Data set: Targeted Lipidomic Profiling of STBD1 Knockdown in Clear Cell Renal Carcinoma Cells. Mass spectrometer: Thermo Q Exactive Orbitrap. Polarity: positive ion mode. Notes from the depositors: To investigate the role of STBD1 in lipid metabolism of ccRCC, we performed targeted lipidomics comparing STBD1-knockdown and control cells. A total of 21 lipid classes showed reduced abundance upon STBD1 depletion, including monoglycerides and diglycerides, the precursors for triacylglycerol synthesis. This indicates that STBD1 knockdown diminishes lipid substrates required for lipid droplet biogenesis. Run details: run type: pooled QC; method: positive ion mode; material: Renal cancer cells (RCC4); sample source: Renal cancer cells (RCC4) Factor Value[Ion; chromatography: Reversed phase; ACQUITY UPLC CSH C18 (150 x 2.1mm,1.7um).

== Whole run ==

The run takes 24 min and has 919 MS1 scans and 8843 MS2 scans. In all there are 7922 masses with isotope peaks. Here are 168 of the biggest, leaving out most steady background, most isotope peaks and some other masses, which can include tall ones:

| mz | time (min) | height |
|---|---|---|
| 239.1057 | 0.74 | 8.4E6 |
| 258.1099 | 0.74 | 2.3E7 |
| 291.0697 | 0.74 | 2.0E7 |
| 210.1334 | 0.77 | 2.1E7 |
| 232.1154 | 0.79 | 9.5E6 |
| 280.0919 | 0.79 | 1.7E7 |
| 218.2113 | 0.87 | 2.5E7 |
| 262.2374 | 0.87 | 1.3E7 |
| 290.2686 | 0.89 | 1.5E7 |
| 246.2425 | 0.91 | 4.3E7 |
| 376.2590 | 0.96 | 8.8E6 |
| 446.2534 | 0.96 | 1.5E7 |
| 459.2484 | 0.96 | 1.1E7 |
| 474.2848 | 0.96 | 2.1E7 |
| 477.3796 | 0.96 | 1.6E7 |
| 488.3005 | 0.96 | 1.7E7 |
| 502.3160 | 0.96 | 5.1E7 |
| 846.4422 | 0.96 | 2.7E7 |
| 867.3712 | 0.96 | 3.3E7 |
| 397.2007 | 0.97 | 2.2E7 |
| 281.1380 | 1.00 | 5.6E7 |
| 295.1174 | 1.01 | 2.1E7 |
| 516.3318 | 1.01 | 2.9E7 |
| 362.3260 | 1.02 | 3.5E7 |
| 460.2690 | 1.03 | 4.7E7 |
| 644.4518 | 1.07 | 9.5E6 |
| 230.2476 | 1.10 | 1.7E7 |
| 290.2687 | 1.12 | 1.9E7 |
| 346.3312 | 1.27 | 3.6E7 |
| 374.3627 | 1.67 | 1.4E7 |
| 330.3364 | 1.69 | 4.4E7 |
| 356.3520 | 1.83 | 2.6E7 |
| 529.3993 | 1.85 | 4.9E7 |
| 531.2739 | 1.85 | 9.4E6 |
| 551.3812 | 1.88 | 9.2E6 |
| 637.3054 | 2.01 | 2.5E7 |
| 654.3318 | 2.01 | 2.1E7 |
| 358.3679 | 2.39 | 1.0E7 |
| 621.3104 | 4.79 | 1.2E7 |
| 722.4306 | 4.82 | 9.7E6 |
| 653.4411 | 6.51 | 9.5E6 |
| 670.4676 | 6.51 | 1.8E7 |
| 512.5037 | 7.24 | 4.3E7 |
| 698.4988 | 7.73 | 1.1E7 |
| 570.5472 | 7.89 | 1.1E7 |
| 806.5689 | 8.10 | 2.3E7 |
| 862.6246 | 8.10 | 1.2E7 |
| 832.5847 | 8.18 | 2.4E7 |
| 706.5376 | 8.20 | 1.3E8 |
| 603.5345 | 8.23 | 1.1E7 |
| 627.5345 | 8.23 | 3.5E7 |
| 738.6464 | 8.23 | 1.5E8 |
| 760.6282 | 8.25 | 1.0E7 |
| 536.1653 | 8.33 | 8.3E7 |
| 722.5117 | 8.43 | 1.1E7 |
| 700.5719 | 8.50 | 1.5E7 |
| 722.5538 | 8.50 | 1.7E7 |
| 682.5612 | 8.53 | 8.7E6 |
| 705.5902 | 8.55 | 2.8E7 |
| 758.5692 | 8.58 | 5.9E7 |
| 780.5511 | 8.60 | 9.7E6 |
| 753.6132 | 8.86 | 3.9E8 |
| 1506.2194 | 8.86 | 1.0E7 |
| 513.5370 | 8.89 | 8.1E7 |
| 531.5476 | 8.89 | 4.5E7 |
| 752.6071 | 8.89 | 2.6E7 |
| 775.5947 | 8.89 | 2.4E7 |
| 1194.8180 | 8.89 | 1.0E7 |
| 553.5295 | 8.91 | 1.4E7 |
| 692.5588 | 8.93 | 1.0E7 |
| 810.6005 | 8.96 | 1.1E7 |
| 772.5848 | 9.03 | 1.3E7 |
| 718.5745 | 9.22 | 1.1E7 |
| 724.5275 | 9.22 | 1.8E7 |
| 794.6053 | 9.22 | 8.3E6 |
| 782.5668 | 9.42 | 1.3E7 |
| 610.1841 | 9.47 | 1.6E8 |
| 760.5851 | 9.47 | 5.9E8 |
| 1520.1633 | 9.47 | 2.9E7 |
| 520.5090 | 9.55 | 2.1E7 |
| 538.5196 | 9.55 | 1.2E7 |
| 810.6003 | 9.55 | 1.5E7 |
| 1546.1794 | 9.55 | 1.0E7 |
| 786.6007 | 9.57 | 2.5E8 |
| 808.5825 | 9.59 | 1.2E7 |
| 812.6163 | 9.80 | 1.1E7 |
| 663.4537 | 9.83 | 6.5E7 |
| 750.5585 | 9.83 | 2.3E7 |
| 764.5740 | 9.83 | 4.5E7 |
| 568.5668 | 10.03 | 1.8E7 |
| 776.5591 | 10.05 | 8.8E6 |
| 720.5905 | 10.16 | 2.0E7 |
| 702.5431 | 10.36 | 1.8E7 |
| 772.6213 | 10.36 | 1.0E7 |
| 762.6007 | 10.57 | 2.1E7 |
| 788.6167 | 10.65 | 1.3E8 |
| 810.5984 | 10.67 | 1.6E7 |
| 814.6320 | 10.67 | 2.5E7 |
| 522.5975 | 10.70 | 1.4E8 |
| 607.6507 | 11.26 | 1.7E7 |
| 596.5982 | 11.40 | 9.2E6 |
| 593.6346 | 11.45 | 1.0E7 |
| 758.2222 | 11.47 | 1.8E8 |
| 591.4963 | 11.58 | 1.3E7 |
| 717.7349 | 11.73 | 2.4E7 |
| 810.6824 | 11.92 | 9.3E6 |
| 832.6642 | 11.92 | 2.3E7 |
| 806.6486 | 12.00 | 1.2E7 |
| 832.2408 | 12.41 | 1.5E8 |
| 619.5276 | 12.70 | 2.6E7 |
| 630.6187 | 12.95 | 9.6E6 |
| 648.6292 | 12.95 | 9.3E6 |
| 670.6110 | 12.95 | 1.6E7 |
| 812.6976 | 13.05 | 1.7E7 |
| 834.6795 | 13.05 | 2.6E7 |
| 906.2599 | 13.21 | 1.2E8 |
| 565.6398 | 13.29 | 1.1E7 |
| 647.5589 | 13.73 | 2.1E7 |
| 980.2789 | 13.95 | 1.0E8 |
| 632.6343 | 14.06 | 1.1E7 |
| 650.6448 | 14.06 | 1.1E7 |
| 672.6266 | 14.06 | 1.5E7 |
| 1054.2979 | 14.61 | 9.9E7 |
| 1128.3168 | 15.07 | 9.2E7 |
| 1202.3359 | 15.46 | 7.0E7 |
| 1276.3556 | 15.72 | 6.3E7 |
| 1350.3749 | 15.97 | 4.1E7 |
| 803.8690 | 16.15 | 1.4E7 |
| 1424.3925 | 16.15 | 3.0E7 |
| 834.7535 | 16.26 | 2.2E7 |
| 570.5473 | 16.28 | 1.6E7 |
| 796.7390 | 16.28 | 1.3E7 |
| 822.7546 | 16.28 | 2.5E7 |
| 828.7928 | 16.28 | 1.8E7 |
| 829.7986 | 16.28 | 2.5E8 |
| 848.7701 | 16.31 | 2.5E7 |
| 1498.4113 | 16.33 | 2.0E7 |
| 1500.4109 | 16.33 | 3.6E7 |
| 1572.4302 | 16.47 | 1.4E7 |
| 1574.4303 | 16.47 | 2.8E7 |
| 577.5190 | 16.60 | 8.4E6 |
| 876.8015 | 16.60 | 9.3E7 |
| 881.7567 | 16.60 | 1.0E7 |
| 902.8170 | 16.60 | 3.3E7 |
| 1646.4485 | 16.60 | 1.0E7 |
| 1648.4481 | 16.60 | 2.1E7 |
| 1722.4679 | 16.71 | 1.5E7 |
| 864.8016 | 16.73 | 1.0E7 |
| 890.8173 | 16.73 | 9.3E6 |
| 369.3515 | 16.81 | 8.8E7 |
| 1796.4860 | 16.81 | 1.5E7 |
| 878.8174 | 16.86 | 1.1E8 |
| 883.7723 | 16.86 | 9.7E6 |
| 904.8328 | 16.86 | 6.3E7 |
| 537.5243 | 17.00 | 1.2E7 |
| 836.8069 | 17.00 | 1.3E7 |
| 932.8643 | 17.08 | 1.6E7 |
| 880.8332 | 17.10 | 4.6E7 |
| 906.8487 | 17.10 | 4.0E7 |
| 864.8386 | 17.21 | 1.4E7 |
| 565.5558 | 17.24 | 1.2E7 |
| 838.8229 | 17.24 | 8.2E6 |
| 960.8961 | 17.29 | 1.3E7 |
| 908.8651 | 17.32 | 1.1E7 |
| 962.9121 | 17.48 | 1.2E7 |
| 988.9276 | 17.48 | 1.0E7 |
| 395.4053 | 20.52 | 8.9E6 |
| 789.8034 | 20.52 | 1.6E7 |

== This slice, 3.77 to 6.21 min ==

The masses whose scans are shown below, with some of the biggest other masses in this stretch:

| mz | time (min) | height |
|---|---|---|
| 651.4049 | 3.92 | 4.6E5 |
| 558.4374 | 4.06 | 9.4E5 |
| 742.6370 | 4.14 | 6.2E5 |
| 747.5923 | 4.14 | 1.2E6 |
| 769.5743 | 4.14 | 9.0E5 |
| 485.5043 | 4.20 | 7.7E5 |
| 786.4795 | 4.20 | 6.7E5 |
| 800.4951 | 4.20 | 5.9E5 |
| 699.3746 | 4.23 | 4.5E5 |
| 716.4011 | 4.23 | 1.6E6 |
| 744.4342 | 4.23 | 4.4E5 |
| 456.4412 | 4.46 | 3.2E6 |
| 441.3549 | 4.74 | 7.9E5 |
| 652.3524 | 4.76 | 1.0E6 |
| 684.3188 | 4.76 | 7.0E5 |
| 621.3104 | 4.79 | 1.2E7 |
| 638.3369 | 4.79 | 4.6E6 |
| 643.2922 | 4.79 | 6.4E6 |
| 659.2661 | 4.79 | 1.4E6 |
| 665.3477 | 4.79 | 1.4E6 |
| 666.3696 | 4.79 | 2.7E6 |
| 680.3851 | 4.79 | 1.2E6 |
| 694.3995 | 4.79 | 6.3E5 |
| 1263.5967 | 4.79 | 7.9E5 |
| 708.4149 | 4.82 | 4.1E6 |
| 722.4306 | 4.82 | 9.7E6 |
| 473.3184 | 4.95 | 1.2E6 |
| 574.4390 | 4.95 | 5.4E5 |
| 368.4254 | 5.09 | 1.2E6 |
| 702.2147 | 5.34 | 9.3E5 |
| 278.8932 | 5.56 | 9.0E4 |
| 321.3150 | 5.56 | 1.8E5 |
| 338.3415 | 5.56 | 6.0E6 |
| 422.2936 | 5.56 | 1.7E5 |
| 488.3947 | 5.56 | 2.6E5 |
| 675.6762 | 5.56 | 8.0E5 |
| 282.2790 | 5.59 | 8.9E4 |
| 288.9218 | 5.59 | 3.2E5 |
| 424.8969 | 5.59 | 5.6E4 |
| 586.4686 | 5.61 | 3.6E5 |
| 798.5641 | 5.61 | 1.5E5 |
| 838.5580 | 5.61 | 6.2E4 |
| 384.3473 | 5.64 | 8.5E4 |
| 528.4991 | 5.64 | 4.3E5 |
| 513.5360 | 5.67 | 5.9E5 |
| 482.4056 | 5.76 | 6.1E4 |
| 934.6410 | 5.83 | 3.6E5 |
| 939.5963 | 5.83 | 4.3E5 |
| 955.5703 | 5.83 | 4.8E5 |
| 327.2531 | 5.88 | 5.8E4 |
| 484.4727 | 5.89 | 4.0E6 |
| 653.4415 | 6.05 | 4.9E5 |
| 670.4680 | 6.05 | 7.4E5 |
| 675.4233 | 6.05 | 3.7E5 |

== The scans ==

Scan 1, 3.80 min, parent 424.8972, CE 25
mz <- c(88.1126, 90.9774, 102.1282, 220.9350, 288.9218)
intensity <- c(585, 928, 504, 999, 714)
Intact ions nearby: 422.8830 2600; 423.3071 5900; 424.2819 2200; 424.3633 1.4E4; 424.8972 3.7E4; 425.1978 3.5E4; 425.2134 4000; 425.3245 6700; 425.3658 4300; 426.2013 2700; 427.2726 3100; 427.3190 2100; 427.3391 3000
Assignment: Reads as inorganic or metal-containing ion. Estimated probability 0.80. The spectrum may be mixed.

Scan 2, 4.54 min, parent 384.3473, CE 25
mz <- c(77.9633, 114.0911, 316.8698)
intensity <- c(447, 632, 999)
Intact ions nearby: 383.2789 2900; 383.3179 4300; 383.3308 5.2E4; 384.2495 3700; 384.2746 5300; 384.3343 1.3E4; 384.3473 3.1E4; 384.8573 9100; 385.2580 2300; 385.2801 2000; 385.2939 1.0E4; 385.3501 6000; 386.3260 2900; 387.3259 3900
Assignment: Ion formula probably C23H46NO3+.

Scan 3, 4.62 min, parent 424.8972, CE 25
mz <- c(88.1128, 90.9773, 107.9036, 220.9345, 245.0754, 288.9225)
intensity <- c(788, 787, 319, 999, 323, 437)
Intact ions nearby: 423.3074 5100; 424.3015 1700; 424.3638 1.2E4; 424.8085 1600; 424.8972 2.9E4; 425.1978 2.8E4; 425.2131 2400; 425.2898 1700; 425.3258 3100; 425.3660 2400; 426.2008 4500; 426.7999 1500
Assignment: Reads as inorganic or metal-containing ion. Estimated probability 0.80. The spectrum may be mixed.

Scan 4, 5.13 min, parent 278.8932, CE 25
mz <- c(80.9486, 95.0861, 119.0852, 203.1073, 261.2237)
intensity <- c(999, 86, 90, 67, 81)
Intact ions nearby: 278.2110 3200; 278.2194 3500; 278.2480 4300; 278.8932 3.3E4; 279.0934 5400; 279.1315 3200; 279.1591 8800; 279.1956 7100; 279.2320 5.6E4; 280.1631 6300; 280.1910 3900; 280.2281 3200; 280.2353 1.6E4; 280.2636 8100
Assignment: Reads as inorganic or metal-containing ion. This scan alone may not settle the call. Estimated probability 0.78. The spectrum may be mixed.

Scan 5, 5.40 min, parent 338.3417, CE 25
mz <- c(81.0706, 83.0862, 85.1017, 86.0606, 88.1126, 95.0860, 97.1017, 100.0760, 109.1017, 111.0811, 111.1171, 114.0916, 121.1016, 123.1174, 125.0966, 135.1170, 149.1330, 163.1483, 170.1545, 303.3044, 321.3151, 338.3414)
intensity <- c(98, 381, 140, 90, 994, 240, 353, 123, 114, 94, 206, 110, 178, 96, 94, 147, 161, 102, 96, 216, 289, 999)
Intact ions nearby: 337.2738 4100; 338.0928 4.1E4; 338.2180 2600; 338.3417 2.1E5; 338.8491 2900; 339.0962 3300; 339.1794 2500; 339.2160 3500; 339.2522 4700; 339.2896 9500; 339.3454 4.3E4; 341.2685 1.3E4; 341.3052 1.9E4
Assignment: The ion is C22H44NO+. Estimated probability 1.00. Class: Fatty Acyls.
Peaks: 338.3414 precursor; 170.1545 C10H20NO+; 163.1483 C12H19+; 149.1330 C11H17+; 135.1170 C10H15+; 125.0966 C8H13O+; 123.1174 C9H15+; 121.1016 C9H13+; 114.0916 C6H12NO+; 111.1171 C8H15+; 111.0811 C7H11O+; 109.1017 C8H13+; 100.0760 C5H10NO+; 97.1017 C7H13+; 95.0860 C7H11+; 88.1126 C5H14N+; 86.0606 C4H8NO+; 85.1017 C6H13+; 83.0862 C6H11+; 81.0706 C6H9+

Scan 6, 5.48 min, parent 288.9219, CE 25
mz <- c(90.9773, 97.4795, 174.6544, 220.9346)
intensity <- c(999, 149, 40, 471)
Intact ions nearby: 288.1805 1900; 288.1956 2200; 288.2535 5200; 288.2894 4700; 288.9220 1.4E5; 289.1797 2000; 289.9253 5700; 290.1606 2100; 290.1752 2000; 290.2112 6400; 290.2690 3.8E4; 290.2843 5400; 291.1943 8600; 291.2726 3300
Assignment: Reads as inorganic or metal-containing ion. This scan alone may not settle the call. Estimated probability 0.78.

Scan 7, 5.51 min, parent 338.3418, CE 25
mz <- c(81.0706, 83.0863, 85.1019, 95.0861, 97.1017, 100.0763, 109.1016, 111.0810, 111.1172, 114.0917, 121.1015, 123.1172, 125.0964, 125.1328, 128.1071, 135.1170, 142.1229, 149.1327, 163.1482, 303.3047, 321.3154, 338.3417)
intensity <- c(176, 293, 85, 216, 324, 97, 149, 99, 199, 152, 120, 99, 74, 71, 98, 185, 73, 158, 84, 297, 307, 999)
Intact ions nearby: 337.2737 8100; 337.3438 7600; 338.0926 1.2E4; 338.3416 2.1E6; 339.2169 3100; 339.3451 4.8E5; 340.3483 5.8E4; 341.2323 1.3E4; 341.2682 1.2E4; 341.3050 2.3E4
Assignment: The ion is C22H44NO+. Estimated probability 1.00. Class: Fatty Acyls. Possibly formed in the source.
Peaks: 338.3417 precursor; 163.1482 C12H19+; 149.1327 C11H17+; 142.1229 C8H16NO+; 135.1170 C10H15+; 128.1071 C7H14NO+; 125.1328 C9H17+; 125.0964 C8H13O+; 123.1172 C9H15+; 121.1015 C9H13+; 114.0917 C6H12NO+; 111.1172 C8H15+; 111.0810 C7H11O+; 109.1016 C8H13+; 100.0763 C5H10NO+; 97.1017 C7H13+; 95.0861 C7H11+; 85.1019 C6H13+; 83.0863 C6H11+; 81.0706 C6H9+

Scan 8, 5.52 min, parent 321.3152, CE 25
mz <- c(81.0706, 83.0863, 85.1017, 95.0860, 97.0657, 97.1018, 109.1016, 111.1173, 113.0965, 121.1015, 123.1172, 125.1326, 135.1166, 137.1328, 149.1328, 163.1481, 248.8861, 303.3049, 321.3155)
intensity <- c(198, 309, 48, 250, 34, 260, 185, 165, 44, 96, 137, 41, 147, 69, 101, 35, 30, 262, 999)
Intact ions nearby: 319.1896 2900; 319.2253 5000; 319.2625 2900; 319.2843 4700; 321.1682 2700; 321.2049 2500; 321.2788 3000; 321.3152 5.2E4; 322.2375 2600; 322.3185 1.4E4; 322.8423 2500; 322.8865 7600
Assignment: Elutes with scan 5, and the two masses fit one molecule, C22H43NO, as [M+H]+ there and [M+H-NH3]+ here. The ion is then C22H41O+.
Peaks: 321.3155 precursor; 163.1481 C12H19+; 149.1328 C11H17+; 137.1328 C10H17+; 135.1166 C10H15+; 125.1326 C9H17+; 123.1172 C9H15+; 121.1015 C9H13+; 113.0965 C7H13O+; 111.1173 C8H15+; 109.1016 C8H13+; 97.1018 C7H13+; 97.0657 C6H9O+; 95.0860 C7H11+; 85.1017 C6H13+; 83.0863 C6H11+; 81.0706 C6H9+

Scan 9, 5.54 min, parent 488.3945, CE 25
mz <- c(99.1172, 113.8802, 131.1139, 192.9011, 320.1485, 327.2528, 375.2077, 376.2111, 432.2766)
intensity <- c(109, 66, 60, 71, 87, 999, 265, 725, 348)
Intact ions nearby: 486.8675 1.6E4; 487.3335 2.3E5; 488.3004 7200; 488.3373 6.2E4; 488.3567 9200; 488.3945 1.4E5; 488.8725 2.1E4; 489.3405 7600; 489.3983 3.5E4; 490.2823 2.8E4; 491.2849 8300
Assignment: The ion is C27H54NO6+. Some main peaks are unassigned, so the spectrum may be mixed.

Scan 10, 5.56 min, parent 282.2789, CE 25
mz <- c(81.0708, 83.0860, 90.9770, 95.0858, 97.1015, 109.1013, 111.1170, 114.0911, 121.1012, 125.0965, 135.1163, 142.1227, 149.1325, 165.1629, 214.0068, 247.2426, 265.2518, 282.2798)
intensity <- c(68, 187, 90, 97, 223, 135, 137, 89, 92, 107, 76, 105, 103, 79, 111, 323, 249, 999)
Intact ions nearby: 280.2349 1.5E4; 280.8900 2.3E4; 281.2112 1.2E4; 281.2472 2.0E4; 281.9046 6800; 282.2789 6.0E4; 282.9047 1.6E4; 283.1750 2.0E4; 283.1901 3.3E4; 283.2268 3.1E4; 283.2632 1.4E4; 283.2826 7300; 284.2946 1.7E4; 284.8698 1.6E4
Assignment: The ion is C18H36NO+. Estimated probability 1.00. Class: Fatty Acyls.
Peaks: 282.2798 precursor; 247.2426 C18H31+ (loss of H2O + NH3); 149.1325 C11H17+; 142.1227 C8H16NO+; 125.0965 C8H13O+; 121.1012 C9H13+; 114.0911 C6H12NO+; 111.1170 C8H15+; 109.1013 C8H13+; 97.1015 C7H13+; 95.0858 C7H11+; 83.0860 C6H11+; 81.0708 C6H9+

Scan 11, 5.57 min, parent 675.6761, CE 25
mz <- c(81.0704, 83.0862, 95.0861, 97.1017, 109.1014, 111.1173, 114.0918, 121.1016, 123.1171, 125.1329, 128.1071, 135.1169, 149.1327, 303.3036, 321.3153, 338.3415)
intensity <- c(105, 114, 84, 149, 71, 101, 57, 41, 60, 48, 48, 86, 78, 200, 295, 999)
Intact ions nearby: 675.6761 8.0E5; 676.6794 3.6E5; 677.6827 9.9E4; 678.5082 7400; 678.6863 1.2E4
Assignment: Comes out with scan 5, and the two masses fit one molecule, C22H43NO, as [M+H]+ there and [2M+H]+ here. The ion is then C44H87N2O2+.

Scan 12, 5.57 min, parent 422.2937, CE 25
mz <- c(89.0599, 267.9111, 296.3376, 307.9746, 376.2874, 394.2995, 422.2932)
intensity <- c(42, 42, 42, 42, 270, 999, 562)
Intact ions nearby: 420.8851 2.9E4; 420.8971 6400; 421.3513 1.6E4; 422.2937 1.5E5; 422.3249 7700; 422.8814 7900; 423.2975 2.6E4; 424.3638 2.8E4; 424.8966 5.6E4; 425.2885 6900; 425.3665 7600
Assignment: Mass differences fit CO to 394.2995. Ranked ion formulas (unconfirmed): C21H44NO5S+, score 0.57. Top candidate: [M+H]+ of C21H43NO5S. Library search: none.

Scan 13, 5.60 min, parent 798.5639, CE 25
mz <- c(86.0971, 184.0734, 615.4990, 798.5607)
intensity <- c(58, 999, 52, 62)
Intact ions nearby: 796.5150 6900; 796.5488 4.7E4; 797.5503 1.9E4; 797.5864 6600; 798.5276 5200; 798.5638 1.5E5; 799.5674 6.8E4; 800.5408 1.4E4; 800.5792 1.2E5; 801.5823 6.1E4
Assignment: Probably PC 36:4;O, C44H80NO9P, as [M+H]+. Estimated probability 0.86.
Peaks: 798.5607 precursor; 615.4990 C39H67O5+; 184.0734 C5H15NO4P+; 86.0971 C5H12N+

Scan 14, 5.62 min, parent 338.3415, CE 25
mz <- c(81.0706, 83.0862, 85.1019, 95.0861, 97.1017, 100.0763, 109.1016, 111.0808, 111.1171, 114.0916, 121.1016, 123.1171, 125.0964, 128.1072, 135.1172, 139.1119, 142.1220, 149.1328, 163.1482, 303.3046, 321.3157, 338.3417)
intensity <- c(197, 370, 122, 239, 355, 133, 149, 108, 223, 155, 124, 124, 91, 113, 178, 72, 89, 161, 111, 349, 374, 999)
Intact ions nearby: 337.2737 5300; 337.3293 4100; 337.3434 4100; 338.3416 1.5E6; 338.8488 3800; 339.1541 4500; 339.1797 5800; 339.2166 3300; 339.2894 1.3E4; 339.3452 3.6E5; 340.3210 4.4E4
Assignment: The ion is C22H44NO+. Estimated probability 1.00. Class: Fatty Acyls. Possibly formed in the source.
Peaks: 338.3417 precursor; 321.3157 C22H41O+ (loss of NH3); 163.1482 C12H19+; 149.1328 C11H17+; 139.1119 C9H15O+; 135.1172 C10H15+; 128.1072 C7H14NO+; 125.0964 C8H13O+; 123.1171 C9H15+; 121.1016 C9H13+; 114.0916 C6H12NO+; 111.1171 C8H15+; 111.0808 C7H11O+; 109.1016 C8H13+; 100.0763 C5H10NO+; 97.1017 C7H13+; 95.0861 C7H11+; 85.1019 C6H13+; 83.0862 C6H11+; 81.0706 C6H9+

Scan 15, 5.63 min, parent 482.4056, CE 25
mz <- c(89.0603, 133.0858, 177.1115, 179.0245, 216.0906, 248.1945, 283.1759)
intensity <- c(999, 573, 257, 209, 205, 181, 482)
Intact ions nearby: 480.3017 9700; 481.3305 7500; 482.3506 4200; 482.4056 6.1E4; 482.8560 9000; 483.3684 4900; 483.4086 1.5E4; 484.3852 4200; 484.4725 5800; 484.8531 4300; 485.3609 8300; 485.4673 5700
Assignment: Likely formula C25H52O7 ([M+NH4]+, ion C25H56NO7+). Estimated probability 0.91.
Ranked candidates for C25H52O7 [M+NH4]+: CCCCCCCCCCCCCOCCOCCOCCOCCOCCOCCO (0.28); CCCCCCCCCCCC(C)OCCOCCOCCOCCOCCOCCO (in silico) (0.06); none of these (0.66)
Peaks: 283.1759 C12H27O7+

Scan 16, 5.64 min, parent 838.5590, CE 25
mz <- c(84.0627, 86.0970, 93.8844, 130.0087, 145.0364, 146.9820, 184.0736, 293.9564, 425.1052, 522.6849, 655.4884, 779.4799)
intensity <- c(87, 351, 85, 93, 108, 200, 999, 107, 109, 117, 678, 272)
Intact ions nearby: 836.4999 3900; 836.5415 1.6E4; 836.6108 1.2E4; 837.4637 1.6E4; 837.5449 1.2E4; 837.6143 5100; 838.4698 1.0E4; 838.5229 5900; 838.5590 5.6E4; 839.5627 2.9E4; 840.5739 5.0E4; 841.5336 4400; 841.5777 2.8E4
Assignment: The ion is C46H81NO10P+. Estimated probability 0.97. Class: Glycerophospholipids.
Peaks: 655.4884 C41H68O4P+; 184.0736 C5H15NO4P+; 86.0970 C5H12N+

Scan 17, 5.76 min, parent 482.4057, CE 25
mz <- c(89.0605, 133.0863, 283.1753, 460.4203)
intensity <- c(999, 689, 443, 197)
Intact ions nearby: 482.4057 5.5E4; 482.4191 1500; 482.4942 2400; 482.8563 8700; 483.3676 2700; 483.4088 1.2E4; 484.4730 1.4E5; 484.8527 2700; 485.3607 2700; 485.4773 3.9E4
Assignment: Likely formula C25H52O7 ([M+NH4]+, ion C25H56NO7+). Estimated probability 0.98. Class: Organooxygen compounds.

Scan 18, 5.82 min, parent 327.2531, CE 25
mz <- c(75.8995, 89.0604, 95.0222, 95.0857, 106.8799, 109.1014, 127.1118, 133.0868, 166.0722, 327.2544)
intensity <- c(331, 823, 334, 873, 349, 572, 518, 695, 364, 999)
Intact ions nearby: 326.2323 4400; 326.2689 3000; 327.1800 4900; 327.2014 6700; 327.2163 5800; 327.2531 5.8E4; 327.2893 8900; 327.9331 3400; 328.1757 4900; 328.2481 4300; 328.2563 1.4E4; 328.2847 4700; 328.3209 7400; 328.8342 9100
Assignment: The ion is C19H35O4+. Estimated probability 1.00.
Peaks: 327.2544 precursor; 127.1118 C8H15O+; 109.1014 C8H13+; 95.0857 C7H11+

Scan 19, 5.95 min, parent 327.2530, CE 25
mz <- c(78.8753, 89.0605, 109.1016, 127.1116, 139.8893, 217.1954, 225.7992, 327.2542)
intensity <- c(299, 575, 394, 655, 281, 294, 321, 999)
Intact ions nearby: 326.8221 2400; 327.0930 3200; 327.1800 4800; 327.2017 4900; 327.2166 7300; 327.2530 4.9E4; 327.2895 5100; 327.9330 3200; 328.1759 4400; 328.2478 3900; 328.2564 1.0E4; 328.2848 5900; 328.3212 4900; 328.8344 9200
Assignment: Likely formula C19H34O4 ([M+H]+, ion C19H35O4+). Estimated probability 0.91.
Peaks: 327.2542 precursor; 217.1954 C16H25+; 127.1116 C8H15O+; 109.1016 C8H13+

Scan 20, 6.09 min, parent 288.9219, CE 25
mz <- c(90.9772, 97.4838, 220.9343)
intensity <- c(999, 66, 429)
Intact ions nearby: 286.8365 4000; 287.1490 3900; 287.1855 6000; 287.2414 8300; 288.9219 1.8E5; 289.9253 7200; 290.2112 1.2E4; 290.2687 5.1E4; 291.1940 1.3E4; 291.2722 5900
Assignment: Reads as inorganic or metal-containing ion. This scan alone may not settle the call. Estimated probability 0.78.

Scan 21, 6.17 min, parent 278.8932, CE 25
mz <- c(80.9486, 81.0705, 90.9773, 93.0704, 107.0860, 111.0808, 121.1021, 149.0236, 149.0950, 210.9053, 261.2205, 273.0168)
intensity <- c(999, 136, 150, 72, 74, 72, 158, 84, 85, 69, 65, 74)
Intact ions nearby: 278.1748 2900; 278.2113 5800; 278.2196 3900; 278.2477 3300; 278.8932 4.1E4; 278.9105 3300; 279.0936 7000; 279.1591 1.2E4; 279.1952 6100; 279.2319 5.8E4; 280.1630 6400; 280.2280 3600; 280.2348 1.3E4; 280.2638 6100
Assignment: No confident formula. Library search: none. The spectrum may be mixed.

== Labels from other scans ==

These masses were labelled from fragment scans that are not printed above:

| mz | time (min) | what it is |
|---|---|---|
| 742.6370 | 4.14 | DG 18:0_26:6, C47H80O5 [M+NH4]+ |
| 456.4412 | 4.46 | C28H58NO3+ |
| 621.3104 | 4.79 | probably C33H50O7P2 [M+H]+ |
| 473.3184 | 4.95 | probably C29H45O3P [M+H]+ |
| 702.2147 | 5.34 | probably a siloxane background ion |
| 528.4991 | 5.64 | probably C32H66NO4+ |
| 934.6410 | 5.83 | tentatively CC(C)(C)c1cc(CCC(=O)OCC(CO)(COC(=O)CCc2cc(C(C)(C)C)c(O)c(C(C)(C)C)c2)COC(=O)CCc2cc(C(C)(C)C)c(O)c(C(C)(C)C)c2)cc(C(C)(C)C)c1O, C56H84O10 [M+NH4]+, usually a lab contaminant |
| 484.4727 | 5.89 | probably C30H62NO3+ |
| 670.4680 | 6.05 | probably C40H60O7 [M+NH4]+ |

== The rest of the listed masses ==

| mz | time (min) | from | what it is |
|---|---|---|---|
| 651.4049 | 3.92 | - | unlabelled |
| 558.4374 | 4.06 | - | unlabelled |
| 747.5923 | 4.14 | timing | probably [M+Na]+ of the molecule that gives 742.6370 (DG 18:0_26:6) |
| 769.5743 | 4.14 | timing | probably [M+2Na-H]+ of the molecule that gives 742.6370 (DG 18:0_26:6) |
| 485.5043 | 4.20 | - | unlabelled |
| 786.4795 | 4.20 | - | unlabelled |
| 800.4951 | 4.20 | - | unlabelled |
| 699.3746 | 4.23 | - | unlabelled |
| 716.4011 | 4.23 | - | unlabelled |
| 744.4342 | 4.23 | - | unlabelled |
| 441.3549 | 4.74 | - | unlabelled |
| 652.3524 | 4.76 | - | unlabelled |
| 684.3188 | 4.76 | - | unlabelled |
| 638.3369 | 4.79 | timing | probably [M+NH4]+ of the molecule that gives 621.3104 (C33H50O7P2) |
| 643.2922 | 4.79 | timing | probably [M+Na]+ of the molecule that gives 621.3104 (C33H50O7P2) |
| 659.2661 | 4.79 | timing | probably [M+K]+ of the molecule that gives 621.3104 (C33H50O7P2) |
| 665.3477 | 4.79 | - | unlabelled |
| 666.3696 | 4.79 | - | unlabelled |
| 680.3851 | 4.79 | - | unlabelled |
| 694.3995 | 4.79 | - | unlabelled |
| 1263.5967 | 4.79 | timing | probably [2M+Na]+ of the molecule that gives 621.3104 (C33H50O7P2) |
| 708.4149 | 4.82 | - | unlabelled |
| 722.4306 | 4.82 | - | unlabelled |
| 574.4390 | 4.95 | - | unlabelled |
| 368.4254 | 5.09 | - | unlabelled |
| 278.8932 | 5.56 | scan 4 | probably an inorganic or metal-containing ion |
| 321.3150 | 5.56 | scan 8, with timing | probably [M+H-NH3]+ of the molecule that gives 338.3415 (C22H43NO) |
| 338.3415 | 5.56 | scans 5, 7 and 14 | C22H44NO+, which with 675.6762 and 321.3150 fits [M+H]+ of C22H43NO |
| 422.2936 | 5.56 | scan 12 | unlabelled |
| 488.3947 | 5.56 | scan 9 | probably C27H54NO6+ (the spectrum may be mixed) |
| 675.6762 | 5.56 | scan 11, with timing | probably [2M+H]+ of the molecule that gives 338.3415 (C22H43NO) |
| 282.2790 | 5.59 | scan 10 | C18H36NO+ |
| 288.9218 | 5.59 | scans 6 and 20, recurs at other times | probably an inorganic or metal-containing ion (perhaps background, or a peak's tail) |
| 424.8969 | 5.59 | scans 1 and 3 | probably an inorganic or metal-containing ion |
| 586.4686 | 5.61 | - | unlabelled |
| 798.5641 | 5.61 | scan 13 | likely PC 36:4;O, C44H80NO9P [M+H]+ |
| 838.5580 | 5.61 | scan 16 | C46H81NO10P+ |
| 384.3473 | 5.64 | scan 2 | tentatively C23H46NO3+ |
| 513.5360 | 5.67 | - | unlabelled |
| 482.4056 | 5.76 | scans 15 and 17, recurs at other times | probably C25H52O7 [M+NH4]+ (perhaps background, or a peak's tail) |
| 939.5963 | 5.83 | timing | probably [M+Na]+ of the molecule that gives 934.6410 (C56H84O10), usually a lab contaminant |
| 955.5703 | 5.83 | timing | probably [M+K]+ of the molecule that gives 934.6410 (C56H84O10), usually a lab contaminant |
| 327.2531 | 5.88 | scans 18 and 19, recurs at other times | probably C19H34O4 [M+H]+ (perhaps background, or a peak's tail) |
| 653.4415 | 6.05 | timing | probably [M+H]+ of the molecule that gives 670.4680 (C40H60O7) |
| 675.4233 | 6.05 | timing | probably [M+Na]+ of the molecule that gives 670.4680 (C40H60O7) |

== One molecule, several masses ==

- At 4.14 min, 3 masses probably come from one molecule, DG 18:0_26:6 (C47H80O5): 742.6370 [M+NH4]+, 747.5923 [M+Na]+ and 769.5743 [M+2Na-H]+.
- At 4.79 min, 5 masses probably come from one molecule, C33H50O7P2: 621.3104 [M+H]+, 643.2922 [M+Na]+, 638.3369 [M+NH4]+, 659.2661 [M+K]+ and 1263.5967 [2M+Na]+.
- At 5.56 min, 3 masses probably come from one molecule, C22H43NO: 338.3415 [M+H]+, 675.6762 [2M+H]+ and 321.3150 [M+H-NH3]+.
- At 5.83 min, 3 masses probably come from one molecule, tentatively CC(C)(C)c1cc(CCC(=O)OCC(CO)(COC(=O)CCc2cc(C(C)(C)C)c(O)c(C(C)(C)C)c2)COC(=O)CCc2cc(C(C)(C)C)c(O)c(C(C)(C)C)c2)cc(C(C)(C)C)c1O (C56H84O10), usually a lab contaminant: 934.6410 [M+NH4]+, 939.5963 [M+Na]+ and 955.5703 [M+K]+.
- At 6.05 min, 3 masses probably come from one molecule, C40H60O7: 670.4680 [M+NH4]+, 653.4415 [M+H]+ and 675.4233 [M+Na]+.